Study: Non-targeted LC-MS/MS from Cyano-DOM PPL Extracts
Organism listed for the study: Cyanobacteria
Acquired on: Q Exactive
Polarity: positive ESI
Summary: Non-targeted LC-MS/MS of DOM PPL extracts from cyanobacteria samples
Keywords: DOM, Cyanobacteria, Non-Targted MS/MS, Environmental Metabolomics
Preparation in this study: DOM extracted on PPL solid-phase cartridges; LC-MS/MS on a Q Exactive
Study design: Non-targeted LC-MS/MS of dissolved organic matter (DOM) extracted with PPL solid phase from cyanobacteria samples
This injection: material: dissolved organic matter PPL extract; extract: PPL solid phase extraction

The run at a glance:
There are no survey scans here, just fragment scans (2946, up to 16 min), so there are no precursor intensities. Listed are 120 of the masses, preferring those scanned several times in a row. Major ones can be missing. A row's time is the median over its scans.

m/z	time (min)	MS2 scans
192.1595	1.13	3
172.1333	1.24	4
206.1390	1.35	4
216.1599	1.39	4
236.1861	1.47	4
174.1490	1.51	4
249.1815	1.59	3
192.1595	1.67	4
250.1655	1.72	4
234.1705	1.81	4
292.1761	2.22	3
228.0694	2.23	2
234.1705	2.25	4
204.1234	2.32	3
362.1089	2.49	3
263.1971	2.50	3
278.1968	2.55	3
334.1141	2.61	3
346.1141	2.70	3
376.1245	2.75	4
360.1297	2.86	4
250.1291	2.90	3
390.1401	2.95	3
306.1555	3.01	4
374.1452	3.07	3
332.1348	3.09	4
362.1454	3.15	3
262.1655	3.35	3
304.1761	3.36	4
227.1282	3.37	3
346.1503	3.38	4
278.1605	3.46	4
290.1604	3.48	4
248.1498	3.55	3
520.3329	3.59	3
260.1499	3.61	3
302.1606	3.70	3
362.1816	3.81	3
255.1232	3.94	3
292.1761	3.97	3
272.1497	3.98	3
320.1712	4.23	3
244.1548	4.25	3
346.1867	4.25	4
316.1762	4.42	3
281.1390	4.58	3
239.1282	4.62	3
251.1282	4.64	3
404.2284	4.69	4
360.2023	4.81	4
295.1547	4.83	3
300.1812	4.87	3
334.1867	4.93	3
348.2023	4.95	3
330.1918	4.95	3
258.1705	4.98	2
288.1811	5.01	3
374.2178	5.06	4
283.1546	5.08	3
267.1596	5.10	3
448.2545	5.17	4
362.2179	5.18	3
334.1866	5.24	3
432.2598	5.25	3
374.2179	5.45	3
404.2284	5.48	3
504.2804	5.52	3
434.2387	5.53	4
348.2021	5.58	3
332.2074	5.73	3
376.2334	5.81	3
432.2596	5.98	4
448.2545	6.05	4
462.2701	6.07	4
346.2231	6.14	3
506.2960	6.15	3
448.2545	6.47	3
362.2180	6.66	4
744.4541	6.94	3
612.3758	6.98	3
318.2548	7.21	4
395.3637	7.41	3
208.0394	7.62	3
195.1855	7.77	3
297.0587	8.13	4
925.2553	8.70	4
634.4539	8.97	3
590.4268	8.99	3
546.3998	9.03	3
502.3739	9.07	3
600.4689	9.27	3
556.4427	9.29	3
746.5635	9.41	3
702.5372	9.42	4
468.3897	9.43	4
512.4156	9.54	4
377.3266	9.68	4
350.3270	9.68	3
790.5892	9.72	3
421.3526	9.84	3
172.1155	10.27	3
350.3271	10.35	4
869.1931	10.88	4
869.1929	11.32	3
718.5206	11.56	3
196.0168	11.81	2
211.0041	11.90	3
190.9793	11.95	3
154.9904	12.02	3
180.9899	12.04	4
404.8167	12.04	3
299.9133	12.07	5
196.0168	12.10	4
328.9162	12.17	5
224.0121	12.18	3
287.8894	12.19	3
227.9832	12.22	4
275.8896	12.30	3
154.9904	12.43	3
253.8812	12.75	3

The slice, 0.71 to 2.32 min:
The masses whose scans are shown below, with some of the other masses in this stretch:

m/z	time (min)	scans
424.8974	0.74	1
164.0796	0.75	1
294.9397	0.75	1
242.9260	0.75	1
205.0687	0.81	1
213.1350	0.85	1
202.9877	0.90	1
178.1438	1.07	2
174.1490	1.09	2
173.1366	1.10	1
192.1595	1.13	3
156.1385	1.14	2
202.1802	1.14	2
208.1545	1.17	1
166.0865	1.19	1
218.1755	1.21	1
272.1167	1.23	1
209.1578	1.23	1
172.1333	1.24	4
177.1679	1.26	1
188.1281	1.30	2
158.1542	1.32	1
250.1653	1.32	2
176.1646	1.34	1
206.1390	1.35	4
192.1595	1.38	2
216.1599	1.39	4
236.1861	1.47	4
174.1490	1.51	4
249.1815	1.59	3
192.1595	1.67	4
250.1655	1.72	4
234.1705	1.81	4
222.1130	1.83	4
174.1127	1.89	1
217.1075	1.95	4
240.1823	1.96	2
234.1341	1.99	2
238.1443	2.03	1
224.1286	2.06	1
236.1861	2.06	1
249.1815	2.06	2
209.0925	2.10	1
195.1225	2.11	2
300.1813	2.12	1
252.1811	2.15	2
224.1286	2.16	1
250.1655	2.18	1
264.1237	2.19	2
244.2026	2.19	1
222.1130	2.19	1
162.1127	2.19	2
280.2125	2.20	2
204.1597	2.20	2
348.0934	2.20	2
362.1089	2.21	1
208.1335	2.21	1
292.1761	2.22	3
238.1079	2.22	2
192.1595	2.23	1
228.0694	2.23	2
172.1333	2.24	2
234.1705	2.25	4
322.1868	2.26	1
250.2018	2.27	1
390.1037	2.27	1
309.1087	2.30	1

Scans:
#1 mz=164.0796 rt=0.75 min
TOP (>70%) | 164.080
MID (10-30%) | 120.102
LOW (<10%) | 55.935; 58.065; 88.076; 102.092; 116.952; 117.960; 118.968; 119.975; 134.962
By mass alone: 88.076 C4H10NO+, 58.065 C3H8N+. No confident formula. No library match.

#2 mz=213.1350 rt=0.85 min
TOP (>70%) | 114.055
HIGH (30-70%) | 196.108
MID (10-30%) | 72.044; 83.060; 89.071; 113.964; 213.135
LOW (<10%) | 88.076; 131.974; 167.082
Ion C9H17N4O2+, likely [M+H]+ of C9H16N4O2; structure open. Estimated probability 0.97. Likely class: Carboxylic acids and derivatives.
Candidates for C9H16N4O2 [M+H]+, with the chance of each:
  17% N#CCCNCCC(=O)NCCC(N)=O (in silico)
  83% not listed
Fragment ions:
  m/z 72.044 C3H6NO+
  m/z 83.060 C4H7N2+
  m/z 88.076 C4H10NO+
  m/z 89.071 C3H9N2O+
  m/z 114.055 C5H8NO2+
  m/z 167.082 C8H11N2O2+
  m/z 196.108 C9H14N3O2+
  m/z 213.135 C9H17N4O2+ (precursor)

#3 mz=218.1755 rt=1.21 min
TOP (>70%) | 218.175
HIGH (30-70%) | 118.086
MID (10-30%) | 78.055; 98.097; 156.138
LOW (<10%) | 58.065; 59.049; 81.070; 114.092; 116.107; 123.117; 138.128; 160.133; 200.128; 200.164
Composition C11H24NO3+; not identified further. Estimated probability 1.00.
Fragment ions:
  m/z 58.065 C3H8N+
  m/z 59.049 C3H7O+
  m/z 78.055 C2H8NO2+
  m/z 81.070 C6H9+
  m/z 98.097 C6H12N+
  m/z 114.092 C6H12NO+
  m/z 116.107 C6H14NO+
  m/z 118.086 C5H12NO2+
  m/z 123.117 C9H15+
  m/z 138.128 C9H16N+
  m/z 156.138 C9H18NO+
  m/z 160.133 C8H18NO2+
  m/z 200.164 C11H22NO2+
  m/z 218.175 C11H24NO3+ (precursor)

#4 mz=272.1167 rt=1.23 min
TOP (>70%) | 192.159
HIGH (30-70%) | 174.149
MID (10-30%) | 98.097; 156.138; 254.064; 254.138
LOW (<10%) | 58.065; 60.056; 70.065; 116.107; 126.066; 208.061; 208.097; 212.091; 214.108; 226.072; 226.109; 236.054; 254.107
Losses from the precursor: SO3 to 192.159. By mass alone: 98.097 C6H12N+, 70.065 C4H8N+. Formula candidates: C9H22NO6S+ 0.37. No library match.

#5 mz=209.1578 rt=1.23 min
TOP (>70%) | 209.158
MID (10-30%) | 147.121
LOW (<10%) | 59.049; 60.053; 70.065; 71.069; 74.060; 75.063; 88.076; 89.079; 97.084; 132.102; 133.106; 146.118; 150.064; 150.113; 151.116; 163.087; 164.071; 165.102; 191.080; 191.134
Composition C9H22NO4+; not identified further. What was isolated is the M+1 isotope of that ion.

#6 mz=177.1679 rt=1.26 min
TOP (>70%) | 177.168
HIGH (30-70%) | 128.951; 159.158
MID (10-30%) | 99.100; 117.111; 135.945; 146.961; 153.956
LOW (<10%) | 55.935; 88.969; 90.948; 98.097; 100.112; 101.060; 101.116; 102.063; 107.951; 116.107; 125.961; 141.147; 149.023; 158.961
Tentative composition C9H22NO2+. What was isolated is the M+1 isotope of that ion.

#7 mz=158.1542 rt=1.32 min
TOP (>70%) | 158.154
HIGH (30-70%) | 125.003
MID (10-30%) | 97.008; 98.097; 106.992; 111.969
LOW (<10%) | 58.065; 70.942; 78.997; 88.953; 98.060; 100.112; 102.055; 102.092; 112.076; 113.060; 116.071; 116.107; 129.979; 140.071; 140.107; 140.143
Ion C9H20NO+, likely [M+H]+ of C9H19NO; structure open.

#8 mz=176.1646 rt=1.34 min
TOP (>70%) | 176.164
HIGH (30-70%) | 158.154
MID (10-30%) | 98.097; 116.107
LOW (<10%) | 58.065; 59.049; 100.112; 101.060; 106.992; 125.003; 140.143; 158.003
Ion C9H22NO2+, likely [M+H]+ of C9H21NO2; structure open. Estimated probability 0.99. Likely class: Organonitrogen compounds.
Candidates for C9H21NO2 [M+H]+, with the chance of each:
  13% 1-[2-hydroxypropyl(propyl)amino]propan-2-ol, CCCN(CC(C)O)CC(C)O
  87% not listed
Fragment ions:
  m/z 58.065 C3H8N+
  m/z 59.049 C3H7O+
  m/z 98.097 C6H12N+
  m/z 100.112 C6H14N+
  m/z 116.107 C6H14NO+
  m/z 140.143 C9H18N+
  m/z 158.154 C9H20NO+
  m/z 176.164 C9H22NO2+ (precursor)

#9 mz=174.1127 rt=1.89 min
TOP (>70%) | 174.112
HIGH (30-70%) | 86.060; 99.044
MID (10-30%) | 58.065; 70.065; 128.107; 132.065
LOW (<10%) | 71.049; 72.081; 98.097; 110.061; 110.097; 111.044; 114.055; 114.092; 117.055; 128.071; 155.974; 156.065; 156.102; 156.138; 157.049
Ion C8H16NO3+, likely [M+H]+ of C8H15NO3; structure open. Estimated probability 0.78.
Fragment ions:
  m/z 58.065 C3H8N+
  m/z 70.065 C4H8N+
  m/z 71.049 C4H7O+
  m/z 72.081 C4H10N+
  m/z 86.060 C4H8NO+
  m/z 98.097 C6H12N+
  m/z 99.044 C5H7O2+
  m/z 110.061 C6H8NO+
  m/z 110.097 C7H12N+
  m/z 111.044 C6H7O2+
  m/z 114.055 C5H8NO2+
  m/z 114.092 C6H12NO+
  m/z 117.055 C5H9O3+
  m/z 128.071 C6H10NO2+
  m/z 128.107 C7H14NO+
  m/z 132.065 C5H10NO3+
  m/z 156.102 C8H14NO2+
  m/z 174.112 C8H16NO3+ (precursor)

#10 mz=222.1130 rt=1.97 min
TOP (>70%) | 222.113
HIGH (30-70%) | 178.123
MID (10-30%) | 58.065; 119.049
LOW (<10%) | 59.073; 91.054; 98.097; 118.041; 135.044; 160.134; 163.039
Composition C12H16NO3+; not identified further. Estimated probability 1.00.
Candidates for C12H16NO3 [M]+, with the chance of each:
  9% C[N+](C)(C)CC(=O)c1ccc(C(=O)O)cc1 (in silico)
  7% C[N+](C)(C)C(C(=O)O)C(=O)c1ccccc1 (in silico)
  84% not listed
Fragment ions:
  m/z 58.065 C3H8N+
  m/z 91.054 C7H7+
  m/z 98.097 C6H12N+
  m/z 119.049 C8H7O+
  m/z 135.044 C8H7O2+
  m/z 163.039 C9H7O3+
  m/z 178.123 C11H16NO+
  m/z 222.113 C12H16NO3+ (precursor)

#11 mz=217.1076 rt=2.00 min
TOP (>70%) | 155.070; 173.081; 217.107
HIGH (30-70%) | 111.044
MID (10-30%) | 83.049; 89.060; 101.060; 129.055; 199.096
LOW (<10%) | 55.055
Composition C10H17O5+; not identified further. Estimated probability 0.99.
Fragment ions:
  m/z 55.055 C4H7+
  m/z 83.049 C5H7O+
  m/z 89.060 C4H9O2+
  m/z 101.060 C5H9O2+
  m/z 111.044 C6H7O2+
  m/z 129.055 C6H9O3+
  m/z 155.070 C8H11O3+
  m/z 173.081 C8H13O4+
  m/z 199.096 C10H15O4+
  m/z 217.107 C10H17O5+ (precursor)

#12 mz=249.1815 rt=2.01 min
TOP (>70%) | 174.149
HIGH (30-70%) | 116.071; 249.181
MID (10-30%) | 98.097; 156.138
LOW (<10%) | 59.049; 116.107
Ion C11H25N2O4+, likely [M+H]+ of C11H24N2O4; structure open. Estimated probability 0.99.
Fragment ions:
  m/z 59.049 C3H7O+
  m/z 98.097 C6H12N+
  m/z 116.071 C5H10NO2+
  m/z 116.107 C6H14NO+
  m/z 156.138 C9H18NO+
  m/z 174.149 C9H20NO2+
  m/z 249.181 C11H25N2O4+ (precursor)

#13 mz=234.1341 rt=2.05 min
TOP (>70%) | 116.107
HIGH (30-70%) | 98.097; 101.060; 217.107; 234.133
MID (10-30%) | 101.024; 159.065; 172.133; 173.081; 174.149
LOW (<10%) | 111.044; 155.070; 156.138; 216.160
Ion C10H20NO5+, likely [M+H]+ of C10H19NO5; structure open. Estimated probability 0.98.
Fragment ions:
  m/z 98.097 C6H12N+
  m/z 101.024 C4H5O3+
  m/z 101.060 C5H9O2+
  m/z 111.044 C6H7O2+
  m/z 116.107 C6H14NO+
  m/z 155.070 C8H11O3+
  m/z 156.138 C9H18NO+
  m/z 159.065 C7H11O4+
  m/z 172.133 C9H18NO2+
  m/z 173.081 C8H13O4+
  m/z 217.107 C10H17O5+
  m/z 234.133 C10H20NO5+ (precursor)

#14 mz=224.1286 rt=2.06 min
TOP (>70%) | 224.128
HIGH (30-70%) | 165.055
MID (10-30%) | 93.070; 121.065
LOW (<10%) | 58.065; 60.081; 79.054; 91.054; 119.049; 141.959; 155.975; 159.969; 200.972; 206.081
Composition C12H18NO3+; not identified further. Estimated probability 1.00.
Fragment ions:
  m/z 58.065 C3H8N+
  m/z 60.081 C3H10N+
  m/z 79.054 C6H7+
  m/z 91.054 C7H7+
  m/z 93.070 C7H9+
  m/z 119.049 C8H7O+
  m/z 121.065 C8H9O+
  m/z 165.055 C9H9O3+
  m/z 224.128 C12H18NO3+ (precursor)

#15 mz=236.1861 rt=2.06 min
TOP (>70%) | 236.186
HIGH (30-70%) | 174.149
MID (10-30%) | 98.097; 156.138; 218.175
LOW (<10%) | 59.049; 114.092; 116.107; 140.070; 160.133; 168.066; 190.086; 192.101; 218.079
Composition C11H26NO4+; not identified further. Estimated probability 1.00.
Fragment ions:
  m/z 59.049 C3H7O+
  m/z 98.097 C6H12N+
  m/z 114.092 C6H12NO+
  m/z 116.107 C6H14NO+
  m/z 156.138 C9H18NO+
  m/z 160.133 C8H18NO2+
  m/z 174.149 C9H20NO2+
  m/z 218.175 C11H24NO3+
  m/z 236.186 C11H26NO4+ (precursor)

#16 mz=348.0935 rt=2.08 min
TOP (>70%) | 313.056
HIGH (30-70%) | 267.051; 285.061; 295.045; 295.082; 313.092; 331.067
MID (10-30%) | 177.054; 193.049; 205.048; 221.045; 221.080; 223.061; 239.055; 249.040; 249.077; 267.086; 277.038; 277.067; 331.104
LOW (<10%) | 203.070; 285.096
Ion C13H18NO10+, likely [M+NH4]+ of C13H14O10; structure open. Estimated probability 0.99. Likely class: Carboxylic acids and derivatives.
Fragment ions:
  m/z 177.054 C10H9O3+
  m/z 193.049 C10H9O4+
  m/z 203.070 C12H11O3+
  m/z 205.048 C11H9O4+
  m/z 221.045 C11H9O5+
  m/z 221.080 C12H13O4+
  m/z 223.061 C11H11O5+
  m/z 239.055 C11H11O6+
  m/z 249.040 C12H9O6+
  m/z 267.051 C12H11O7+
  m/z 285.061 C12H13O8+
  m/z 295.045 C13H11O8+
  m/z 313.056 C13H13O9+
  m/z 331.067 C13H15O10+

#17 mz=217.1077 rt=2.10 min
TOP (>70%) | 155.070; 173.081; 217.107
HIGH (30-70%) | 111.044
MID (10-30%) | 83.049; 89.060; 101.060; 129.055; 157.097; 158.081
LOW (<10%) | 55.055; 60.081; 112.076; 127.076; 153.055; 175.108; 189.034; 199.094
Composition C10H17O5+; not identified further. Estimated probability 0.99.
Fragment ions:
  m/z 55.055 C4H7+
  m/z 83.049 C5H7O+
  m/z 89.060 C4H9O2+
  m/z 101.060 C5H9O2+
  m/z 111.044 C6H7O2+
  m/z 127.076 C7H11O2+
  m/z 129.055 C6H9O3+
  m/z 153.055 C8H9O3+
  m/z 155.070 C8H11O3+
  m/z 173.081 C8H13O4+
  m/z 217.107 C10H17O5+ (precursor)

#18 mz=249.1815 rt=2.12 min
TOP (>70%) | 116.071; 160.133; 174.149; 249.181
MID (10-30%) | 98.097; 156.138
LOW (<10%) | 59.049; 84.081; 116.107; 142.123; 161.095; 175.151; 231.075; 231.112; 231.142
Ion C11H25N2O4+, likely [M+H]+ of C11H24N2O4; structure open. Estimated probability 0.96.
Fragment ions:
  m/z 59.049 C3H7O+
  m/z 84.081 C5H10N+
  m/z 98.097 C6H12N+
  m/z 116.071 C5H10NO2+
  m/z 116.107 C6H14NO+
  m/z 142.123 C8H16NO+
  m/z 156.138 C9H18NO+
  m/z 160.133 C8H18NO2+
  m/z 174.149 C9H20NO2+
  m/z 249.181 C11H25N2O4+ (precursor)

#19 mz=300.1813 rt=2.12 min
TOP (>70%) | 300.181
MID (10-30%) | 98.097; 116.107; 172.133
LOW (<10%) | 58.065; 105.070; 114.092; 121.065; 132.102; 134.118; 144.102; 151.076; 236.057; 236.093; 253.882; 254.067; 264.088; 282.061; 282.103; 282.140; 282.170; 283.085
Tentative composition C15H26NO5+. Estimated probability 0.84.
Fragment ions:
  m/z 58.065 C3H8N+
  m/z 98.097 C6H12N+
  m/z 105.070 C8H9+
  m/z 114.092 C6H12NO+
  m/z 116.107 C6H14NO+
  m/z 121.065 C8H9O+
  m/z 132.102 C6H14NO2+
  m/z 134.118 C6H16NO2+
  m/z 144.102 C7H14NO2+
  m/z 151.076 C9H11O2+
  m/z 172.133 C9H18NO2+
  m/z 282.170 C15H24NO4+
  m/z 300.181 C15H26NO5+ (precursor)

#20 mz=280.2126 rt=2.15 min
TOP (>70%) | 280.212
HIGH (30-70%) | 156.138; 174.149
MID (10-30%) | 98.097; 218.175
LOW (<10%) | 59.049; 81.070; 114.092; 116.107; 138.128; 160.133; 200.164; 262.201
Ion C13H30NO5+, likely [M+H]+ of C13H29NO5; structure open. Estimated probability 0.99.
Fragment ions:
  m/z 59.049 C3H7O+
  m/z 81.070 C6H9+
  m/z 98.097 C6H12N+
  m/z 114.092 C6H12NO+
  m/z 116.107 C6H14NO+
  m/z 138.128 C9H16N+
  m/z 160.133 C8H18NO2+
  m/z 174.149 C9H20NO2+
  m/z 200.164 C11H22NO2+
  m/z 218.175 C11H24NO3+
  m/z 262.201 C13H28NO4+
  m/z 280.212 C13H30NO5+ (precursor)

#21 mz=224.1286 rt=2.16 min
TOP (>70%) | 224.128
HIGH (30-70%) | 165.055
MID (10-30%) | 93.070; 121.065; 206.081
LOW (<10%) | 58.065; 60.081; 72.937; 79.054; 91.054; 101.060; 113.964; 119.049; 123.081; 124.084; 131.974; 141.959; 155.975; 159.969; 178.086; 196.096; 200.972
Composition C12H18NO3+; not identified further. Estimated probability 1.00.
Fragment ions:
  m/z 58.065 C3H8N+
  m/z 60.081 C3H10N+
  m/z 79.054 C6H7+
  m/z 91.054 C7H7+
  m/z 93.070 C7H9+
  m/z 101.060 C5H9O2+
  m/z 119.049 C8H7O+
  m/z 121.065 C8H9O+
  m/z 123.081 C8H11O+
  m/z 165.055 C9H9O3+
  m/z 178.086 C10H12NO2+
  m/z 196.096 C10H14NO3+
  m/z 224.128 C12H18NO3+ (precursor)

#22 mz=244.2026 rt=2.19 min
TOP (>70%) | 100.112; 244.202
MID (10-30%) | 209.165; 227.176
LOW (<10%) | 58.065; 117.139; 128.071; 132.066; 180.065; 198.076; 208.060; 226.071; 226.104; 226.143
Ion C12H26N3O2+, likely [M+H]+ of C12H25N3O2; structure open. Estimated probability 0.91.
Fragment ions:
  m/z 58.065 C3H8N+
  m/z 100.112 C6H14N+
  m/z 117.139 C6H17N2+
  m/z 128.071 C6H10NO2+
  m/z 209.165 C12H21N2O+
  m/z 227.176 C12H23N2O2+
  m/z 244.202 C12H26N3O2+ (precursor)

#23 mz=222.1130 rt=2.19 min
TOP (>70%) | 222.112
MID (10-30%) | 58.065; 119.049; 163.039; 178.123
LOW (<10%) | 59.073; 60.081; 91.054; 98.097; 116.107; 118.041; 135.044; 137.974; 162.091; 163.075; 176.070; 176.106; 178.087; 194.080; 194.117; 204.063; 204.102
Composition C12H16NO3+; not identified further. Estimated probability 0.99.
Fragment ions:
  m/z 58.065 C3H8N+
  m/z 60.081 C3H10N+
  m/z 91.054 C7H7+
  m/z 98.097 C6H12N+
  m/z 119.049 C8H7O+
  m/z 135.044 C8H7O2+
  m/z 162.091 C10H12NO+
  m/z 163.039 C9H7O3+
  m/z 163.075 C10H11O2+
  m/z 176.070 C10H10NO2+
  m/z 176.106 C11H14NO+
  m/z 178.087 C10H12NO2+
  m/z 178.123 C11H16NO+
  m/z 194.117 C11H16NO2+
  m/z 204.102 C12H14NO2+
  m/z 222.112 C12H16NO3+ (precursor)

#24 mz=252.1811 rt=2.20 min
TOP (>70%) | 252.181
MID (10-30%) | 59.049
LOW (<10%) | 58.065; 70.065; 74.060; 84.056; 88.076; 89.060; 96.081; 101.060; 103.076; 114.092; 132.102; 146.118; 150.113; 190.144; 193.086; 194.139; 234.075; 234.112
Ion C11H26NO5+, likely [M+H]+ of C11H25NO5; structure open. Estimated probability 0.90.
Fragment ions:
  m/z 58.065 C3H8N+
  m/z 59.049 C3H7O+
  m/z 70.065 C4H8N+
  m/z 74.060 C3H8NO+
  m/z 88.076 C4H10NO+
  m/z 89.060 C4H9O2+
  m/z 96.081 C6H10N+
  m/z 101.060 C5H9O2+
  m/z 103.076 C5H11O2+
  m/z 114.092 C6H12NO+
  m/z 132.102 C6H14NO2+
  m/z 146.118 C7H16NO2+
  m/z 150.113 C6H16NO3+
  m/z 190.144 C9H20NO3+
  m/z 194.139 C8H20NO4+
  m/z 252.181 C11H26NO5+ (precursor)

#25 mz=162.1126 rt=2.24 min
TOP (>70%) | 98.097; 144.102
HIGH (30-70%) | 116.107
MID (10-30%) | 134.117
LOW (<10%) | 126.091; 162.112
Composition C7H16NO3+; not identified further. Estimated probability 1.00. Likely class: Carboxylic acids and derivatives.
Fragment ions:
  m/z 98.097 C6H12N+
  m/z 116.107 C6H14NO+
  m/z 126.091 C7H12NO+
  m/z 134.117 C6H16NO2+
  m/z 144.102 C7H14NO2+
  m/z 162.112 C7H16NO3+ (precursor)

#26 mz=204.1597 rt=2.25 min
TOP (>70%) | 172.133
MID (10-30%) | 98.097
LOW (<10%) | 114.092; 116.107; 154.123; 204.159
Ion C10H22NO3+, likely [M+H]+ of C10H21NO3; structure open. Estimated probability 0.84.
Fragment ions:
  m/z 98.097 C6H12N+
  m/z 114.092 C6H12NO+
  m/z 116.107 C6H14NO+
  m/z 154.123 C9H16NO+
  m/z 172.133 C9H18NO2+
  m/z 204.159 C10H22NO3+ (precursor)

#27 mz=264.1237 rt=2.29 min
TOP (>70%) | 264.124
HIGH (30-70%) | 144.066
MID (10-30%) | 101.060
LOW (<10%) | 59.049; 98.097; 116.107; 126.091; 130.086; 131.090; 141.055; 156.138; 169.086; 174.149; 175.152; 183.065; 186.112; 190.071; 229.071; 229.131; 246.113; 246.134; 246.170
Ion C14H18NO4+, likely [M+H]+ of C14H17NO4; structure open. Estimated probability 0.76.
Fragment ions:
  m/z 59.049 C3H7O+
  m/z 98.097 C6H12N+
  m/z 101.060 C5H9O2+
  m/z 116.107 C6H14NO+
  m/z 126.091 C7H12NO+
  m/z 130.086 C6H12NO2+
  m/z 141.055 C7H9O3+
  m/z 144.066 C6H10NO3+
  m/z 169.086 C9H13O3+
  m/z 183.065 C9H11O4+
  m/z 246.113 C14H16NO3+
  m/z 264.124 C14H18NO4+ (precursor)

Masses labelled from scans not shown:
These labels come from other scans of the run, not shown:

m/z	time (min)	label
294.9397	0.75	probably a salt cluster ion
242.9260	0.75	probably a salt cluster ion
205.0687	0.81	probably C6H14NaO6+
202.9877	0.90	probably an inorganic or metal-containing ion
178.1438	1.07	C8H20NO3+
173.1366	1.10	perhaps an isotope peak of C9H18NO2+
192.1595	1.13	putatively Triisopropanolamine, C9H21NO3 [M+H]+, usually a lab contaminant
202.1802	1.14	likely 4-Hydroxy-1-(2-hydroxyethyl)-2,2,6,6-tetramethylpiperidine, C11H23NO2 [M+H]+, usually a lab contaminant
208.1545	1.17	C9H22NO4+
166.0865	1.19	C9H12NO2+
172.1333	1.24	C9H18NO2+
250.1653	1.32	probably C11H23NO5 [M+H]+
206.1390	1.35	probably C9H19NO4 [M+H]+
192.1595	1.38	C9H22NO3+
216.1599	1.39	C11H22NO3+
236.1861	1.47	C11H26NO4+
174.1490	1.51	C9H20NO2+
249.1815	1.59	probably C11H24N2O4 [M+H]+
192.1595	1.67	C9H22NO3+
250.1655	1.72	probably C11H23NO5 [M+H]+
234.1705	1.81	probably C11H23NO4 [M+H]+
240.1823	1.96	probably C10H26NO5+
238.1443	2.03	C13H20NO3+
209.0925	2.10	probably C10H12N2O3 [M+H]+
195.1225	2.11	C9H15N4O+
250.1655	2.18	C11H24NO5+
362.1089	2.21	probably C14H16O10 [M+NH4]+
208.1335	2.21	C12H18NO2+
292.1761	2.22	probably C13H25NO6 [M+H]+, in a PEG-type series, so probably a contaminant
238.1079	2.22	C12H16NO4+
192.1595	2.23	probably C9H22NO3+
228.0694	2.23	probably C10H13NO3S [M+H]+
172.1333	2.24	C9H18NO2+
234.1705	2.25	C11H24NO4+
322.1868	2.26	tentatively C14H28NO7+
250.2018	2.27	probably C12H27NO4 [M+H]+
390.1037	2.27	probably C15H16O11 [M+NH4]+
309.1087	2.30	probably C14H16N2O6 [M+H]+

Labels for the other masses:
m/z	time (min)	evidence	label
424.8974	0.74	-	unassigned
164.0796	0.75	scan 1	unassigned
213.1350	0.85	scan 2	probably C9H16N4O2 [M+H]+
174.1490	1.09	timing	probably [M+H-H2O]+ of the molecule that gives 192.1595 (putatively Triisopropanolamine), usually a lab contaminant
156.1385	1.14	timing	probably [M+H-2H2O]+ of the molecule that gives 192.1595 (putatively Triisopropanolamine), usually a lab contaminant
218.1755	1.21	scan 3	C11H24NO3+
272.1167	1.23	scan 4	unassigned
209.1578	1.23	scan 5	perhaps an isotope peak of C9H22NO4+
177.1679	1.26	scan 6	perhaps an isotope peak of C9H22NO2+
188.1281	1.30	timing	probably [M+H-H2O]+ of the molecule that gives 206.1390 (C9H19NO4)
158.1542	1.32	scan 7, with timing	probably [M+H-H2O]+ of the molecule that gives 176.1646 (C9H21NO2)
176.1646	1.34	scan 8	probably C9H21NO2 [M+H]+
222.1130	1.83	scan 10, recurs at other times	C12H16NO3+ (perhaps background, or a peak's tail)
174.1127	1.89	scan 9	probably C8H15NO3 [M+H]+
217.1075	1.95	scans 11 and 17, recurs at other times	C10H17O5+ (perhaps background, or a peak's tail)
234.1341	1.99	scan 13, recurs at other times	probably C10H19NO5 [M+H]+ (perhaps background, or a peak's tail)
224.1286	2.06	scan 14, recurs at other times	C12H18NO3+ (perhaps background, or a peak's tail)
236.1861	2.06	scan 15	C11H26NO4+
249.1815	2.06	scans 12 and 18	probably C11H24N2O4 [M+H]+
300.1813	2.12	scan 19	tentatively C15H26NO5+
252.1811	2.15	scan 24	probably C11H25NO5 [M+H]+
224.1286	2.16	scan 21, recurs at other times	C12H18NO3+ (perhaps background, or a peak's tail)
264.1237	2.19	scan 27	probably C14H17NO4 [M+H]+
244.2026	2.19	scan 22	probably C12H25N3O2 [M+H]+
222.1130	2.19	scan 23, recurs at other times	C12H16NO3+ (perhaps background, or a peak's tail)
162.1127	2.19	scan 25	C7H16NO3+
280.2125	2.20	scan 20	probably C13H29NO5 [M+H]+
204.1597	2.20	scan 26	probably C10H21NO3 [M+H]+
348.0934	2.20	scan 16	probably C13H14O10 [M+NH4]+

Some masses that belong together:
- At 1.13 min, 3 masses probably come from one molecule, putatively Triisopropanolamine (C9H21NO3), usually a lab contaminant: 192.1595 [M+H]+, 174.1490 [M+H-H2O]+ and 156.1385 [M+H-2H2O]+.
- At 1.34 min, 2 masses probably come from one molecule, C9H21NO2: 176.1646 [M+H]+ and 158.1542 [M+H-H2O]+.
- At 1.35 min, 2 masses probably come from one molecule, C9H19NO4: 206.1390 [M+H]+ and 188.1281 [M+H-H2O]+.